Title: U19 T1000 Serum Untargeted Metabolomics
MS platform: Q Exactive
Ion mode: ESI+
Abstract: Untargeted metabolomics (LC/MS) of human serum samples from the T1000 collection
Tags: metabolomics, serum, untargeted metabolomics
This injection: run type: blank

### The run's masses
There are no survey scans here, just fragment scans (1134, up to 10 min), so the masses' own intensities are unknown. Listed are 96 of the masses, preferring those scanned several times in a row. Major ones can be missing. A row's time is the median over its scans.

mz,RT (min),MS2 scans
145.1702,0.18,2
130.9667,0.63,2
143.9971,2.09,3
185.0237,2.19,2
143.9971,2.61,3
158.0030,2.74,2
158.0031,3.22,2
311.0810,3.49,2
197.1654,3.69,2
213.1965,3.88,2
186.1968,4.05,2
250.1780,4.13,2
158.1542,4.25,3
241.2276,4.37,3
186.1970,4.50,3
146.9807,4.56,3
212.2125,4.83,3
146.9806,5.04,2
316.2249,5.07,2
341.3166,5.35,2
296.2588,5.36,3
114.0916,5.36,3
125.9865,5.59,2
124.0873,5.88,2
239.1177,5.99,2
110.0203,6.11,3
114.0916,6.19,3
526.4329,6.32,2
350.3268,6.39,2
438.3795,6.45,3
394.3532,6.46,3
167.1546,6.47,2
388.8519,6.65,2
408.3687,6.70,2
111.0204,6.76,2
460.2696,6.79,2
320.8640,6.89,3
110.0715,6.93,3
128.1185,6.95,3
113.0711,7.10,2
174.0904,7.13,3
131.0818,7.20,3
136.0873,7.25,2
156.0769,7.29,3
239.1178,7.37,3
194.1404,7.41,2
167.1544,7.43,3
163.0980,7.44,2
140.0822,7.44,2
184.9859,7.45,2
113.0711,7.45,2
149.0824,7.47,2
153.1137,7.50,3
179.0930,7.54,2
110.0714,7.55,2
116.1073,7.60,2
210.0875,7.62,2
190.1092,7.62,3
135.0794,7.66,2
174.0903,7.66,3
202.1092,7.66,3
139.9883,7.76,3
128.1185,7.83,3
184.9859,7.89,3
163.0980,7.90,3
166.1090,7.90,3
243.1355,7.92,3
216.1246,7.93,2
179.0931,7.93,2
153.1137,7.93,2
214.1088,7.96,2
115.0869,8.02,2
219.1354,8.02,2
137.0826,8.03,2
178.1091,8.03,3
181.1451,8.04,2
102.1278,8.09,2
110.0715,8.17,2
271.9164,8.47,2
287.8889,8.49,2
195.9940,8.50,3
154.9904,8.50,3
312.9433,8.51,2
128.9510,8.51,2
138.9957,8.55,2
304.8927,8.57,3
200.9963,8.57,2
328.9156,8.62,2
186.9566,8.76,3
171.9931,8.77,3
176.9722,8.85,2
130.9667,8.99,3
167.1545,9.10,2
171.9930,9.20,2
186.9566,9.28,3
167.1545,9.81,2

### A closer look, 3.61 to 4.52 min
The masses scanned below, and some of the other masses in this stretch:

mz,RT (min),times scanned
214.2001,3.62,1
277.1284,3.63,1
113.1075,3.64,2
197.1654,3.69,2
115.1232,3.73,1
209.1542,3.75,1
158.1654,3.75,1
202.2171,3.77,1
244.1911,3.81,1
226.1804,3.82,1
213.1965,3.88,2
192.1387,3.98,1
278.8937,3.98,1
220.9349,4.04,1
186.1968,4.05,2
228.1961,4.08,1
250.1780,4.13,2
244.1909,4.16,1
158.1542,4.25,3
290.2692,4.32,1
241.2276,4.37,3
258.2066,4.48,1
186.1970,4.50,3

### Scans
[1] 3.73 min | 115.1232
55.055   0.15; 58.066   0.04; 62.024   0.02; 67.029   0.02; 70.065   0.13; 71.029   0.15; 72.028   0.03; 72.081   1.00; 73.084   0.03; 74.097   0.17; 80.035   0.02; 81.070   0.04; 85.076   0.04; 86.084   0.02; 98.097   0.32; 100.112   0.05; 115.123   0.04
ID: The ion is C6H15N2+.
Fragment ions: m/z 55.055 C4H7+ (loss of C2H8N2) | m/z 70.065 C4H8N+ (loss of C2H7N) | m/z 72.081 C4H10N+ (loss of C2H5N) | m/z 74.097 C4H12N+ (loss of C2H3N) | m/z 98.097 C6H12N+ (loss of NH3) | m/z 115.123 C6H15N2+ precursor

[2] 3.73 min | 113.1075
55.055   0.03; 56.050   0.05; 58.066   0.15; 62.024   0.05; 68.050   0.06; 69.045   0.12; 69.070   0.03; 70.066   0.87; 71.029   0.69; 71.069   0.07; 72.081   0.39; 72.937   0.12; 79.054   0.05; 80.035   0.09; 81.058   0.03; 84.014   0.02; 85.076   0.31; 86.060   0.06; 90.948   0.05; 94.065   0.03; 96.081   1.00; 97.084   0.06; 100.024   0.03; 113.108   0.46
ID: The ion is C6H13N2+.
Fragment ions: m/z 56.050 C3H6N+ (loss of C3H7N) | m/z 58.066 C3H8N+ (loss of C3H5N) | m/z 68.050 C4H6N+ (loss of C2H7N) | m/z 69.045 C3H5N2+ (loss of C3H8) | m/z 70.066 C4H8N+ (loss of C2H5N) | m/z 72.081 C4H10N+ (loss of C2H3N) | m/z 85.076 C4H9N2+ (loss of C2H4) | m/z 96.081 C6H10N+ (loss of NH3) | m/z 113.108 C6H13N2+ precursor

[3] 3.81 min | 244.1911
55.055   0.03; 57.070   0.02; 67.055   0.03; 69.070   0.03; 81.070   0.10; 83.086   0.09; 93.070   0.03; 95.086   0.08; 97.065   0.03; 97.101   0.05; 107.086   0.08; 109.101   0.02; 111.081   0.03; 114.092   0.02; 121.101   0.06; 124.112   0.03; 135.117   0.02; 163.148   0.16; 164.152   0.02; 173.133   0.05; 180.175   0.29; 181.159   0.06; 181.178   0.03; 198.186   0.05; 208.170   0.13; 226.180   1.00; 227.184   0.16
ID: C13H26NO3+; most likely C13H25NO3 as [M+H]+. No structure assigned.
Structure candidates for C13H25NO3 [M+H]+, most likely first: 0.21 13-amino-13-oxotridecanoic acid, NC(=O)CCCCCCCCCCCC(=O)O (in silico) | 0.79 not listed
Fragment ions: m/z 81.070 C6H9+ | m/z 83.086 C6H11+ | m/z 95.086 C7H11+ | m/z 97.101 C7H13+ | m/z 107.086 C8H11+ | m/z 121.101 C9H13+ | m/z 163.148 C12H19+ | m/z 173.133 C13H17+ | m/z 180.175 C12H22N+ (loss of CH2O2 + H2O) | m/z 181.159 C12H21O+ (loss of CH5NO2) | m/z 198.186 C12H24NO+ (loss of CH2O2) | m/z 208.170 C13H22NO+ (loss of 2 H2O) | m/z 226.180 C13H24NO2+ (loss of H2O)

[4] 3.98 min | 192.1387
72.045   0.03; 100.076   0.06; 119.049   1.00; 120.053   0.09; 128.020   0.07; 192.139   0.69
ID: The ion is C12H18NO+.
Fragment ions: m/z 100.076 C5H10NO+ (loss of C7H8) | m/z 119.049 C8H7O+ (loss of C4H11N) | m/z 192.139 C12H18NO+ precursor

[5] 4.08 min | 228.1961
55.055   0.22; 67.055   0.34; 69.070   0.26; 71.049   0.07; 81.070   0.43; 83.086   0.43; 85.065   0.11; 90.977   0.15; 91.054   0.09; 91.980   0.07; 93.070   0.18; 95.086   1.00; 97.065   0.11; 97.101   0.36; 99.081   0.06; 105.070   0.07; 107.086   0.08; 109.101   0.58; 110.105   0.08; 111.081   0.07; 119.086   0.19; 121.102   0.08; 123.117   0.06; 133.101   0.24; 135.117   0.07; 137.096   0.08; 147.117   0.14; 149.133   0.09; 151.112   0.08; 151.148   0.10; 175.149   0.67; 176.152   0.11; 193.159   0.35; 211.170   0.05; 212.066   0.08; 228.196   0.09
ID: The ion is C13H26NO2+.
Fragment ions: m/z 55.055 C4H7+ | m/z 67.055 C5H7+ | m/z 69.070 C5H9+ | m/z 71.049 C4H7O+ | m/z 81.070 C6H9+ | m/z 83.086 C6H11+ | m/z 85.065 C5H9O+ | m/z 91.054 C7H7+ | m/z 93.070 C7H9+ | m/z 95.086 C7H11+ | m/z 97.065 C6H9O+ | m/z 97.101 C7H13+ | m/z 99.081 C6H11O+ | m/z 105.070 C8H9+ | m/z 107.086 C8H11+ | m/z 109.101 C8H13+ | m/z 111.081 C7H11O+ | m/z 119.086 C9H11+ | m/z 121.102 C9H13+ | m/z 123.117 C9H15+ | m/z 133.101 C10H13+ | m/z 135.117 C10H15+ | m/z 147.117 C11H15+ | m/z 149.133 C11H17+ | m/z 151.112 C10H15O+ | m/z 151.148 C11H19+ (loss of C2H7NO2) | m/z 175.149 C13H19+ (loss of 2 H2O + NH3) | m/z 193.159 C13H21O+ (loss of H2O + NH3) | m/z 211.170 C13H23O2+ (loss of NH3) | m/z 228.196 C13H26NO2+ precursor

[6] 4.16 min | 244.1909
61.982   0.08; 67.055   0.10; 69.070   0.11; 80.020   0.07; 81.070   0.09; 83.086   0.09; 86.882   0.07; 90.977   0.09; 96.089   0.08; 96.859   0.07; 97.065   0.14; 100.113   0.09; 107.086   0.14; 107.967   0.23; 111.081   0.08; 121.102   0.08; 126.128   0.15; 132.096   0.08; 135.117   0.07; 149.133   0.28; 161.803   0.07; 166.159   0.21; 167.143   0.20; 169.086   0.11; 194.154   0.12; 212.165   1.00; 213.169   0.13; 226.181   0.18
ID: C13H26NO3+; most likely C13H25NO3 as [M+H]+. No structure assigned.
Fragment ions: m/z 67.055 C5H7+ | m/z 69.070 C5H9+ | m/z 81.070 C6H9+ | m/z 83.086 C6H11+ | m/z 97.065 C6H9O+ | m/z 100.113 C6H14N+ | m/z 107.086 C8H11+ | m/z 111.081 C7H11O+ | m/z 121.102 C9H13+ | m/z 126.128 C8H16N+ | m/z 135.117 C10H15+ | m/z 149.133 C11H17+ | m/z 166.159 C11H20N+ (loss of C2H6O3) | m/z 167.143 C11H19O+ (loss of C2H7NO2) | m/z 194.154 C12H20NO+ | m/z 212.165 C12H22NO2+ (loss of CH4O) | m/z 226.181 C13H24NO2+ (loss of H2O)

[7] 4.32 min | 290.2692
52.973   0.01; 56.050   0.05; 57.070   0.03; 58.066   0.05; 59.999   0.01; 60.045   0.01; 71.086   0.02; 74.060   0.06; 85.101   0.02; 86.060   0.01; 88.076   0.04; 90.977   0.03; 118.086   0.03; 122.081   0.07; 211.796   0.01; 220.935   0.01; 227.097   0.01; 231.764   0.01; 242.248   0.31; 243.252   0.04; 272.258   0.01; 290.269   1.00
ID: The ion is C16H36NO3+.
Fragment ions: m/z 56.050 C3H6N+ | m/z 57.070 C4H9+ | m/z 58.066 C3H8N+ | m/z 71.086 C5H11+ | m/z 74.060 C3H8NO+ | m/z 85.101 C6H13+ | m/z 88.076 C4H10NO+ | m/z 118.086 C5H12NO2+ | m/z 122.081 C4H12NO3+ | m/z 242.248 C15H32NO+ (loss of CH4O2) | m/z 272.258 C16H34NO2+ (loss of H2O) | m/z 290.269 C16H36NO3+ precursor

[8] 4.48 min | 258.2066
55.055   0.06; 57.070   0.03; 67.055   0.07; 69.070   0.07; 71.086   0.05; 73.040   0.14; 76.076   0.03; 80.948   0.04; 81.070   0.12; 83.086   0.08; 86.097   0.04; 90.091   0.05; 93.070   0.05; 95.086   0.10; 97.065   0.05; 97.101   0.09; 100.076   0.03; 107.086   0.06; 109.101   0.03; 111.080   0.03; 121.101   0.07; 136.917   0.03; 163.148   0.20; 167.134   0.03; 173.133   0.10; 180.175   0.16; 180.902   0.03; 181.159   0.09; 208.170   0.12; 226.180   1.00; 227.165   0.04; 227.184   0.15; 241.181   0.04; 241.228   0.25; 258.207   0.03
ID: C14H28NO3+; most likely C14H27NO3 as [M+H]+. No structure assigned.
Fragment ions: m/z 55.055 C4H7+ | m/z 67.055 C5H7+ | m/z 69.070 C5H9+ | m/z 71.086 C5H11+ | m/z 81.070 C6H9+ | m/z 83.086 C6H11+ | m/z 90.091 C4H12NO+ | m/z 93.070 C7H9+ | m/z 95.086 C7H11+ | m/z 97.065 C6H9O+ | m/z 97.101 C7H13+ | m/z 107.086 C8H11+ | m/z 121.101 C9H13+ | m/z 163.148 C12H19+ | m/z 173.133 C13H17+ | m/z 180.175 C12H22N+ (loss of C2H6O3) | m/z 181.159 C12H21O+ (loss of C2H7NO2) | m/z 208.170 C13H22NO+ | m/z 226.180 C13H24NO2+ (loss of CH4O) | m/z 258.207 C14H28NO3+ precursor

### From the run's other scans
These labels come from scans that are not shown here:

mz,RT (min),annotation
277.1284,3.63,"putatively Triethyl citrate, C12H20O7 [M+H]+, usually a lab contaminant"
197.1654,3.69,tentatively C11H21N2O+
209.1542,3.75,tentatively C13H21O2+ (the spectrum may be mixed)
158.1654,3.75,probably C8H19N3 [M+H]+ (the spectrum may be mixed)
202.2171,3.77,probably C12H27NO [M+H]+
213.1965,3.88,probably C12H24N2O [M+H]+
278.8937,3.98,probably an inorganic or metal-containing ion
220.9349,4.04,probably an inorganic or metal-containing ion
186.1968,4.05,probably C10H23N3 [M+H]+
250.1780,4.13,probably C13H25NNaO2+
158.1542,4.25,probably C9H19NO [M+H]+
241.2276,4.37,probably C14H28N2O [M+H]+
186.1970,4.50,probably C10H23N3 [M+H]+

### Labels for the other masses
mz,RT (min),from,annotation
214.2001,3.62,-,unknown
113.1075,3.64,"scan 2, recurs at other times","C6H13N2+ (perhaps background, or a peak's tail)"
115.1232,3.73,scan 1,C6H15N2+
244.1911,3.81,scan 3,probably C13H25NO3 [M+H]+
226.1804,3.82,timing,probably [M+H-H2O]+ of the molecule that gives 244.1911 (C13H25NO3)
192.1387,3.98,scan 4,C12H18NO+
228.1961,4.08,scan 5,C13H26NO2+
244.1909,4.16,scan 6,probably C13H25NO3 [M+H]+
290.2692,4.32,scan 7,C16H36NO3+
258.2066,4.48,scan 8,probably C14H27NO3 [M+H]+

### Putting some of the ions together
- At 3.81 min, 2 masses probably come from one molecule, C13H25NO3: 244.1911 [M+H]+ and 226.1804 [M+H-H2O]+.